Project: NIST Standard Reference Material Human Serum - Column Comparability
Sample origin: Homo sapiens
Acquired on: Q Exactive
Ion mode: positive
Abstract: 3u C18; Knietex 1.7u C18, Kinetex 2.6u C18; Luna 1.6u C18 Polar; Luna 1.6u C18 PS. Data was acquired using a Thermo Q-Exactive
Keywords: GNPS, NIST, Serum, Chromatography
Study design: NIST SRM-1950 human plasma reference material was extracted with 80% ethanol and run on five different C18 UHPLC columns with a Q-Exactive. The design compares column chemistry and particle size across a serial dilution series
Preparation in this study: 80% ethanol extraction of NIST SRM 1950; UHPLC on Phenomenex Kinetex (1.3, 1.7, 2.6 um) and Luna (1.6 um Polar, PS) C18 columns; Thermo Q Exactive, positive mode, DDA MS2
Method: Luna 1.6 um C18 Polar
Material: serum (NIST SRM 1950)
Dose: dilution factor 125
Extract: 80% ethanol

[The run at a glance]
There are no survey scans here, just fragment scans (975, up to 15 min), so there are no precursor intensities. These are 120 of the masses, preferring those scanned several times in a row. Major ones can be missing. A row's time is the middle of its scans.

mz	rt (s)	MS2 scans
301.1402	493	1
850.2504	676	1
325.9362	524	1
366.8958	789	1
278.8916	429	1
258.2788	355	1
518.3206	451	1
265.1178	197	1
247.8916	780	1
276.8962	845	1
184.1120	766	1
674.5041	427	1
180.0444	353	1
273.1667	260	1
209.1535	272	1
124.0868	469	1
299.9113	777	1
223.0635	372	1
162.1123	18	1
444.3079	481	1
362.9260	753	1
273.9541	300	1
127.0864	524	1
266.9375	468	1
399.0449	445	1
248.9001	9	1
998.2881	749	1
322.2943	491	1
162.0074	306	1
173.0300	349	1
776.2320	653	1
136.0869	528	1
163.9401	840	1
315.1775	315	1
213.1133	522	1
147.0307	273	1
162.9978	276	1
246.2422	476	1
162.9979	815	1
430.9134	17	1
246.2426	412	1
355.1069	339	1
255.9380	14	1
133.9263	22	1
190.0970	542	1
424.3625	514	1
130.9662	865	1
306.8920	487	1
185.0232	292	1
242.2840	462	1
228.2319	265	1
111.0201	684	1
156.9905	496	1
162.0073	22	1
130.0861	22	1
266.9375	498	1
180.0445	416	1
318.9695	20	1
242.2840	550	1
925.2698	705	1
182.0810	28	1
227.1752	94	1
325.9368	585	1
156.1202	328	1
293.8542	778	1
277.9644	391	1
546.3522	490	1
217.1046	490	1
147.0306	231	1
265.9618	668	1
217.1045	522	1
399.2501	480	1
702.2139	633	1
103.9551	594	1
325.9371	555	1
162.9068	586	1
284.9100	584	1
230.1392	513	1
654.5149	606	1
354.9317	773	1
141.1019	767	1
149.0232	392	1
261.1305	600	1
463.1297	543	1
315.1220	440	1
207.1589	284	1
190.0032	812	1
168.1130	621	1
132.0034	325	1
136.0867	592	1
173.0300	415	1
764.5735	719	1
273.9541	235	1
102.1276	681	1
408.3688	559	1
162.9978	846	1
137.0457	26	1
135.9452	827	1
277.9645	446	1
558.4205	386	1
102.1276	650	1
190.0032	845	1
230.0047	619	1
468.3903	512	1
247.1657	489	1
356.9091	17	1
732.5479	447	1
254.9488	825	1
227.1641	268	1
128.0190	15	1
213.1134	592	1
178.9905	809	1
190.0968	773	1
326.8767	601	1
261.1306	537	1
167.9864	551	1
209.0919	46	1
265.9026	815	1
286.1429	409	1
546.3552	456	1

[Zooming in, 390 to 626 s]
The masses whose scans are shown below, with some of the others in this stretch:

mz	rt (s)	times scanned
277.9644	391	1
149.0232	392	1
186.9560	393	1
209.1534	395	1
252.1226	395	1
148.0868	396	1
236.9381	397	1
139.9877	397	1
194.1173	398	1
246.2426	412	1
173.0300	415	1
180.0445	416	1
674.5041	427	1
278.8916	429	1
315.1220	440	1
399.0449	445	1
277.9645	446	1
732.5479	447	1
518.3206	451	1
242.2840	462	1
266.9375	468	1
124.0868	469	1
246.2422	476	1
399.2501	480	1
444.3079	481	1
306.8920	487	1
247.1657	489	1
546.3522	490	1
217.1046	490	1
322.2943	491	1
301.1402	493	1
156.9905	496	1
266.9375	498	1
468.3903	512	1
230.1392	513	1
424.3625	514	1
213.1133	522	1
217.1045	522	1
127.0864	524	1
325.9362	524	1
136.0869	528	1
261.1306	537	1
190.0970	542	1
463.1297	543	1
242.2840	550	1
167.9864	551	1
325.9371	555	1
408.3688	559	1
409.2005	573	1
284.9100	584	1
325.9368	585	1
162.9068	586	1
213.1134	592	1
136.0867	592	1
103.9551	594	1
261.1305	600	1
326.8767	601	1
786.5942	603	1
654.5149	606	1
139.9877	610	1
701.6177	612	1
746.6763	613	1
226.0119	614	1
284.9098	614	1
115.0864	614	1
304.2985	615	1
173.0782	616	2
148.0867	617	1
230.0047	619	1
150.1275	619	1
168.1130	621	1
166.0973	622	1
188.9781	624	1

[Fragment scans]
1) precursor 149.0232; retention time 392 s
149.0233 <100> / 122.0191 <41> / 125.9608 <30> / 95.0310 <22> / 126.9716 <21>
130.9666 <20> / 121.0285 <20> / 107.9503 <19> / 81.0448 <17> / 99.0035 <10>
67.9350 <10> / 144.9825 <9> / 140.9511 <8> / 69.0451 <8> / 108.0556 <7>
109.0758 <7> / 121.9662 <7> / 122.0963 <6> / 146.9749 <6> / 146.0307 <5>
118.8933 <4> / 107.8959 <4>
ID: Ion formula probably C8H5O3+. A better scan would help confirm this.

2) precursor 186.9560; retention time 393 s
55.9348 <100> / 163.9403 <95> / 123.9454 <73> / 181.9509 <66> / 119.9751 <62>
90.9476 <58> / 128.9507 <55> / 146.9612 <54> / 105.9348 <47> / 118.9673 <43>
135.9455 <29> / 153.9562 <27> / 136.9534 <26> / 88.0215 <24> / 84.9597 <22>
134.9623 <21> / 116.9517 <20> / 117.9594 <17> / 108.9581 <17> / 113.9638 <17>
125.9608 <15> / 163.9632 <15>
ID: Likely inorganic or metal-containing ion. Estimated probability 0.80.

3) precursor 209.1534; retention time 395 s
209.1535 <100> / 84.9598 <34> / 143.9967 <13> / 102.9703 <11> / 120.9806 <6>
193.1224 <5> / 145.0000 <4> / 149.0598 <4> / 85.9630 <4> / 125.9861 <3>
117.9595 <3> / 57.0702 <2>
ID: Ion formula probably C13H21O2+. The call may need more than this one scan.

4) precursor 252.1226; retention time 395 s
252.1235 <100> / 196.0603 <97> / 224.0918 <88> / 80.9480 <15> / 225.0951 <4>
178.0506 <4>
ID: [M+H]+ of C13H17NO4, probably CCOC(=O)c1cc(C(=O)OCC)c(C)nc1C. Estimated probability 0.73. Likely class: Pyridines and derivatives.
Possible structures for C13H17NO4 [M+H]+ (probability):
  CCOC(=O)c1cc(C(=O)OCC)c(C)nc1C (73%)
  diethyl 2-ethylpyridine-3,5-dicarboxylate, CCOC(=O)c1cnc(CC)c(C(=O)OCC)c1 (8%)
  other (19%)
Peaks:
  252.1235 precursor
  224.0918 C11H14NO4+ loss of C2H4
  196.0603 C9H10NO4+ loss of C4H8
  178.0506 C9H8NO3+ loss of C4H10O

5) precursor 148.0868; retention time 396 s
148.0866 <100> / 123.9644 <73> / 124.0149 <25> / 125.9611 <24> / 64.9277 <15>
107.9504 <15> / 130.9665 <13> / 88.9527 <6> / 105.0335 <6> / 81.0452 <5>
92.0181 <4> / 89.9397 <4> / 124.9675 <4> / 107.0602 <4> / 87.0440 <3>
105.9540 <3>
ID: Ion formula probably C8H10N3+. Another ion of the same compound would help confirm this. Some main peaks are unassigned, so the spectrum may be mixed.

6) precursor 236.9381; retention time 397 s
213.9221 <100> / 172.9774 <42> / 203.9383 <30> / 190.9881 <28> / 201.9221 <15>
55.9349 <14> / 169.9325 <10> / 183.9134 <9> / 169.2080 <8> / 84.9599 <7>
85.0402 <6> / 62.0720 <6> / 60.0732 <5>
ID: Likely inorganic or metal-containing ion. Estimated probability 0.80.

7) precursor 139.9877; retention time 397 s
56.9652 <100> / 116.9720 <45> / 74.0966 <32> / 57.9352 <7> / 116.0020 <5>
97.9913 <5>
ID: Likely inorganic or metal-containing ion. Estimated probability 0.80.

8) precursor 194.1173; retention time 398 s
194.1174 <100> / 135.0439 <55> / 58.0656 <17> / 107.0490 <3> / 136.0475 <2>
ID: Likely formula C11H16NO2 ([M]+, ion C11H16NO2+). Estimated probability 0.88.
Possible structures for C11H16NO2 [M]+ (probability):
  (4-carboxyphenyl)methyl-trimethylazanium, C[N+](C)(C)Cc1ccc(C(=O)O)cc1 (56%)
  (3-carboxyphenyl)methyl-trimethylazanium, C[N+](C)(C)Cc1cccc(C(=O)O)c1 (6%)
  other (38%)
Peaks:
  194.1174 precursor
  135.0439 C8H7O2+ loss of C3H9N
  107.0490 C7H7O+ loss of C4H9NO
  58.0656 C3H8N+

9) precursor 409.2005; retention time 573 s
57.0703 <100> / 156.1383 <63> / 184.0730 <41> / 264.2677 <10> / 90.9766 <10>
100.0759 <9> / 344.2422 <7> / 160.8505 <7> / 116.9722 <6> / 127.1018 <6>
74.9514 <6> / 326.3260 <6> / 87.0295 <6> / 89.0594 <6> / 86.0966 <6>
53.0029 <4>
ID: Unknown.

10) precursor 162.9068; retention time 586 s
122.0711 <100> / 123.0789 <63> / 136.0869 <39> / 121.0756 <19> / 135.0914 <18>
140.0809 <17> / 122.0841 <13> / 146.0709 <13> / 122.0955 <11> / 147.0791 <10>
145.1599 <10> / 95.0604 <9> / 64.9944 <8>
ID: No annotation.

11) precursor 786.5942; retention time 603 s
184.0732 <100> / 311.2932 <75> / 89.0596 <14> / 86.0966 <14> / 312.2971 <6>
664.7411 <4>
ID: No annotation.

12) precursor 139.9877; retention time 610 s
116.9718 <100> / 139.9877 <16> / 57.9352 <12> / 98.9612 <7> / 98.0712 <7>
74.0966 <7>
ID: Reads as nickel adduct ion (NiC4H6N2+). Estimated probability 0.60.

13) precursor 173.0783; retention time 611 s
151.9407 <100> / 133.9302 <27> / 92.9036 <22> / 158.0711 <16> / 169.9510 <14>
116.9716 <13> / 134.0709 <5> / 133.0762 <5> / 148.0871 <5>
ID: Ion formula probably C6H14NaO4+. Another ion of the same compound would help confirm this. Some main peaks are unassigned, so the spectrum may be mixed.

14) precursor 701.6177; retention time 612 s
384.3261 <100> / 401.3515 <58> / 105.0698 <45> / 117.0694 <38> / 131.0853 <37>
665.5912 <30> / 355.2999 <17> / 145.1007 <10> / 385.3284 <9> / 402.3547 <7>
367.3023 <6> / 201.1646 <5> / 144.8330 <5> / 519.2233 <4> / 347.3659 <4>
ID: [M+H]+ of C44H80N2O4; a weak lead is CCCCCCC(O)CCCCCCCCCCC(=O)NCc1cccc(CNC(=O)CCCCCCCCCCC(O)CCCCCC)c1 or something close to it. Estimated probability 0.52. Likely class: Fatty Acyls.
Peaks:
  401.3515 C26H45N2O+
  384.3261 C26H42NO+
  355.2999 C25H39O+
  347.3659 C25H47+
  201.1646 C15H21+
  145.1007 C11H13+
  131.0853 C10H11+
  117.0694 C9H9+
  105.0698 C8H9+

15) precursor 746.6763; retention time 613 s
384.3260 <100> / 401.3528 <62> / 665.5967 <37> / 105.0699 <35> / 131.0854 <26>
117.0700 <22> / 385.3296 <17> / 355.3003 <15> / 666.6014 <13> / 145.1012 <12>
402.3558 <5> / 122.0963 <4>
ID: Tentative formulas, best first: C46H88N3O4+ 0.53. If C46H88N3O4+: assigned product ions: 665.5967 C44H77N2O2+, 401.3528 C26H45N2O+, 384.3260 C26H42NO+, 355.3003 C25H39O+, 145.1012 C11H13+, 131.0854 C10H11+, 122.0963 C8H12N+, 117.0700 C9H9+, 105.0699 C8H9+.

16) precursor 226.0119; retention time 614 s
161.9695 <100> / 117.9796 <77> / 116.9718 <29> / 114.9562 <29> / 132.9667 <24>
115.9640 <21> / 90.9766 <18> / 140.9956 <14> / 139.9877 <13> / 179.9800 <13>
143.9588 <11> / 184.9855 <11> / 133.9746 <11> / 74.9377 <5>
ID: Likely inorganic or metal-containing ion. Estimated probability 0.80.

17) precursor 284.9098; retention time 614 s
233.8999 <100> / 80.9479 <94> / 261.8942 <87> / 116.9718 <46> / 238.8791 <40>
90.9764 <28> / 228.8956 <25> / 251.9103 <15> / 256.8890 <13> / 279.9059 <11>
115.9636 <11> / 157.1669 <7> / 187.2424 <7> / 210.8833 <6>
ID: Likely inorganic or metal-containing ion. Estimated probability 0.80.

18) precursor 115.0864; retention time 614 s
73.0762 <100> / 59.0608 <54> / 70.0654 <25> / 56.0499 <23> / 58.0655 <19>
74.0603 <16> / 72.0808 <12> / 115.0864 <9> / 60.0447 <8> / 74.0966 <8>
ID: Likely formula C5H10N2O ([M+H]+, ion C5H11N2O+). Estimated probability 0.88.
Possible structures for C5H10N2O [M+H]+ (probability):
  N-(1-aminopropylidene)acetamide, CCC(N)=NC(C)=O (12%)
  N-ethanimidoyl-N-methylacetamide, CC(=N)N(C)C(C)=O (5%)
  other (83%)
Peaks:
  115.0864 precursor
  74.0603 C3H8NO+ loss of C2H3N
  73.0762 C3H9N2+ loss of C2H2O
  72.0808 C4H10N+ loss of HNCO
  70.0654 C4H8N+ loss of CH3NO
  60.0447 C2H6NO+ loss of C3H5N
  59.0608 C2H7N2+ loss of C3H4O
  58.0655 C3H8N+ loss of C2H3NO
  56.0499 C3H6N+ loss of C2H5NO

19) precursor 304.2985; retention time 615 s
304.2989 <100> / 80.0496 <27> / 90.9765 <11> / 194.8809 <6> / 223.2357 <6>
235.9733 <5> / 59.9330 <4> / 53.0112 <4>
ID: Ion formula C21H38N+; adduct and structure open. A better scan would help confirm this.

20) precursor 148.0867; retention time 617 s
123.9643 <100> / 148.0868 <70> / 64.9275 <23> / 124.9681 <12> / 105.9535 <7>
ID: Ion formula probably C8H10N3+. The call may need more than this one scan. Some main peaks are unassigned, so the spectrum may be mixed.

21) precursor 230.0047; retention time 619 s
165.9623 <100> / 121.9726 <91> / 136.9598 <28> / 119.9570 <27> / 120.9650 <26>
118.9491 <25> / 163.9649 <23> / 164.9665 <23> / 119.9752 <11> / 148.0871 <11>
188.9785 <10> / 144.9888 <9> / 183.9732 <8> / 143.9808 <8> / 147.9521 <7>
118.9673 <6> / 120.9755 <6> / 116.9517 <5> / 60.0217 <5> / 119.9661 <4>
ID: Likely inorganic or metal-containing ion. Estimated probability 0.80.

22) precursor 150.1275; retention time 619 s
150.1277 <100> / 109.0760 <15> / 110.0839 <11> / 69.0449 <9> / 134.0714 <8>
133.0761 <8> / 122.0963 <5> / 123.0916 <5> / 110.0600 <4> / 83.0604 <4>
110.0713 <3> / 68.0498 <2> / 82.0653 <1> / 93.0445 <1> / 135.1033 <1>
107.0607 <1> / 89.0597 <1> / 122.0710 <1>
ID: Ion formula C10H16N+; adduct and structure open.

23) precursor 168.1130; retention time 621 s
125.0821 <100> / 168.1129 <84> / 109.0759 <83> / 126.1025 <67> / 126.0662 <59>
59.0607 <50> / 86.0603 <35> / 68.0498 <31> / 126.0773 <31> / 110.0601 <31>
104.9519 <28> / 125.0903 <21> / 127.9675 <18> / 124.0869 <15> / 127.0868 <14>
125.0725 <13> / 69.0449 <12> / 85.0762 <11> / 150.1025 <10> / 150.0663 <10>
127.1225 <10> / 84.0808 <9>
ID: Ion formula C8H14N3O+; adduct and structure open. Estimated probability 0.96.
Peaks:
  168.1129 precursor
  150.1025 C8H12N3+ loss of H2O
  127.0868 C6H11N2O+ loss of C2H3N
  126.1025 C6H12N3+ loss of C2H2O
  126.0662 C5H8N3O+ loss of C3H6
  124.0869 C6H10N3+ loss of C2H4O
  110.0601 C6H8NO+ loss of C2H6N2
  109.0759 C6H9N2+ loss of C2H5NO
  86.0603 C4H8NO+ loss of C4H6N2
  85.0762 C4H9N2+ loss of C4H5NO
  84.0808 C5H10N+ loss of C3H4N2O
  69.0449 C3H5N2+ loss of C5H9NO
  68.0498 C4H6N+
  59.0607 C2H7N2+

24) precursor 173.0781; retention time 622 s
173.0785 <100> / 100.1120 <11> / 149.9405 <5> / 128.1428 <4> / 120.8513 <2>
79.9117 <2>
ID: No annotation.

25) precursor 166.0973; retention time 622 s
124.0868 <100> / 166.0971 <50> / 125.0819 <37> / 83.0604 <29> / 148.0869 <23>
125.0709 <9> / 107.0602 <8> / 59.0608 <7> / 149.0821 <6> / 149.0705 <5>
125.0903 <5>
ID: Likely formula C8H11N3O ([M+H]+, ion C8H12N3O+). Estimated probability 0.88.
Possible structures for C8H11N3O [M+H]+ (probability):
  N-(2,5-dimethylpyrimidin-4-yl)acetamide, CC(=O)Nc1nc(C)ncc1C (in silico) (9%)
  CC(=O)Nc1cnc(C)nc1C (in silico) (4%)
  CC(=O)Nc1nc(C)cnc1C (in silico) (4%)
  other (83%)
Peaks:
  166.0971 precursor
  149.0705 C8H9N2O+ loss of NH3
  148.0869 C8H10N3+ loss of H2O
  125.0709 C6H9N2O+ loss of C2H3N
  124.0868 C6H10N3+ loss of C2H2O
  107.0602 C6H7N2+ loss of C2H5NO
  83.0604 C4H7N2+ loss of C4H5NO
  59.0608 C2H7N2+

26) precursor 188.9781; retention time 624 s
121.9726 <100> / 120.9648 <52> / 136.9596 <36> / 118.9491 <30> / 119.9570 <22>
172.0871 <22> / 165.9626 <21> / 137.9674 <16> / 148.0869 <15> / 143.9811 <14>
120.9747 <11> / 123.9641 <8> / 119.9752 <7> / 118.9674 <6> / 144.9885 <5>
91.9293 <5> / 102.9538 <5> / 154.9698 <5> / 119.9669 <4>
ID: Likely inorganic or metal-containing ion. Estimated probability 0.80.

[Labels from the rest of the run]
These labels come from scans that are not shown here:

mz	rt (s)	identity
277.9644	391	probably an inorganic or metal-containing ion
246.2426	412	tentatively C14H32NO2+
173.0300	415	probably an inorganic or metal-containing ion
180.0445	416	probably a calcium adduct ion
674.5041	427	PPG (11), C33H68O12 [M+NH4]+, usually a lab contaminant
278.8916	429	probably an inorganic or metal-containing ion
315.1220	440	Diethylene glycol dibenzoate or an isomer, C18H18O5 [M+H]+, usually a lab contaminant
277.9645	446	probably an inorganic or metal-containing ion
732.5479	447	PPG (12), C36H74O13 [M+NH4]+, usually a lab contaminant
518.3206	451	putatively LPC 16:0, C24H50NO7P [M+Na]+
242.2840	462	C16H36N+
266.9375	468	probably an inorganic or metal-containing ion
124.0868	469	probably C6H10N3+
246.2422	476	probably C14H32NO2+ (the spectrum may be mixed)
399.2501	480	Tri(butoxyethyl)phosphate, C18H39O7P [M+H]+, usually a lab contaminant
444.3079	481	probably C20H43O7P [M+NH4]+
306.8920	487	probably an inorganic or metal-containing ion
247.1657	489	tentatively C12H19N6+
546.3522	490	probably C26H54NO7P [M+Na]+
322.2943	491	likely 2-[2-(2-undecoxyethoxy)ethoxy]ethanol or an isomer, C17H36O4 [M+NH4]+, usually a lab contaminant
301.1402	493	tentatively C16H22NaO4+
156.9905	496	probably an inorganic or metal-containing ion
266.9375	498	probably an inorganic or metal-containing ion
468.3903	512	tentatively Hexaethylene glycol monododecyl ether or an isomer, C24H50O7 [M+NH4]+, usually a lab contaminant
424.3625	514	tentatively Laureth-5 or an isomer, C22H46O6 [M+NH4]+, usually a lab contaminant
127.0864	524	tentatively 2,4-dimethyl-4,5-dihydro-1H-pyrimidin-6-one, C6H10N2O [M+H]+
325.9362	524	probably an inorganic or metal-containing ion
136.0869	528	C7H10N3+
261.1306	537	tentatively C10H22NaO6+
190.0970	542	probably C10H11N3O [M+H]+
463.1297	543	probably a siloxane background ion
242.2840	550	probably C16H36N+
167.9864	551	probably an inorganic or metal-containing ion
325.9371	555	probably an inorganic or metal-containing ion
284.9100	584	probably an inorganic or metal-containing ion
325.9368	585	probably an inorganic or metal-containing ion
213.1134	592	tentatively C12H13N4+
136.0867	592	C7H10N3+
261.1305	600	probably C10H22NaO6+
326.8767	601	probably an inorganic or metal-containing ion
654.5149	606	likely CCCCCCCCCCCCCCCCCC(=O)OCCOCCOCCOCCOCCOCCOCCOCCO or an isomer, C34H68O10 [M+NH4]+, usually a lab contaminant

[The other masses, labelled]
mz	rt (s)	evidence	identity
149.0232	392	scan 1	tentatively C8H5O3+
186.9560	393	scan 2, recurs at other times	probably an inorganic or metal-containing ion (perhaps background, or a peak's tail)
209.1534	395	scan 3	tentatively C13H21O2+
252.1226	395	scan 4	likely CCOC(=O)c1cc(C(=O)OCC)c(C)nc1C, C13H17NO4 [M+H]+
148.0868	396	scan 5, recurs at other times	tentatively C8H10N3+ (the spectrum may be mixed) (perhaps background, or a peak's tail)
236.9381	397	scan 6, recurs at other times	probably an inorganic or metal-containing ion (perhaps background, or a peak's tail)
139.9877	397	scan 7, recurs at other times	probably an inorganic or metal-containing ion (perhaps background, or a peak's tail)
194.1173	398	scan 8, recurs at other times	probably C11H16NO2 [M]+ (perhaps background, or a peak's tail)
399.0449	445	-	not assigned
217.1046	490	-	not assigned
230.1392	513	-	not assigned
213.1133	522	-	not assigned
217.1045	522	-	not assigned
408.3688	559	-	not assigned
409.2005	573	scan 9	not assigned
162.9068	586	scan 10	not assigned
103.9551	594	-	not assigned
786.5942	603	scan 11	not assigned
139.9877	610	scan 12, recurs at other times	probably a nickel adduct ion (perhaps background, or a peak's tail)
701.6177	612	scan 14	tentatively CCCCCCC(O)CCCCCCCCCCC(=O)NCc1cccc(CNC(=O)CCCCCCCCCCC(O)CCCCCC)c1 or an isomer, C44H80N2O4 [M+H]+, usually a lab contaminant
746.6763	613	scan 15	not assigned
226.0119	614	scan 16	probably an inorganic or metal-containing ion
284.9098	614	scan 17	probably an inorganic or metal-containing ion
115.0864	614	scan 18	probably C5H10N2O [M+H]+
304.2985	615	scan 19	probably C21H38N+
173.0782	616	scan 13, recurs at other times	tentatively C6H14NaO4+ (the spectrum may be mixed) (perhaps background, or a peak's tail)
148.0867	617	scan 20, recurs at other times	tentatively C8H10N3+ (the spectrum may be mixed) (perhaps background, or a peak's tail)
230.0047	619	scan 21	probably an inorganic or metal-containing ion
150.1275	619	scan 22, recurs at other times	probably C10H16N+ (perhaps background, or a peak's tail)
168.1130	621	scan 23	C8H14N3O+
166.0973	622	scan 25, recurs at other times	probably C8H11N3O [M+H]+ (perhaps background, or a peak's tail)
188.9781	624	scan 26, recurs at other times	probably an inorganic or metal-containing ion (perhaps background, or a peak's tail)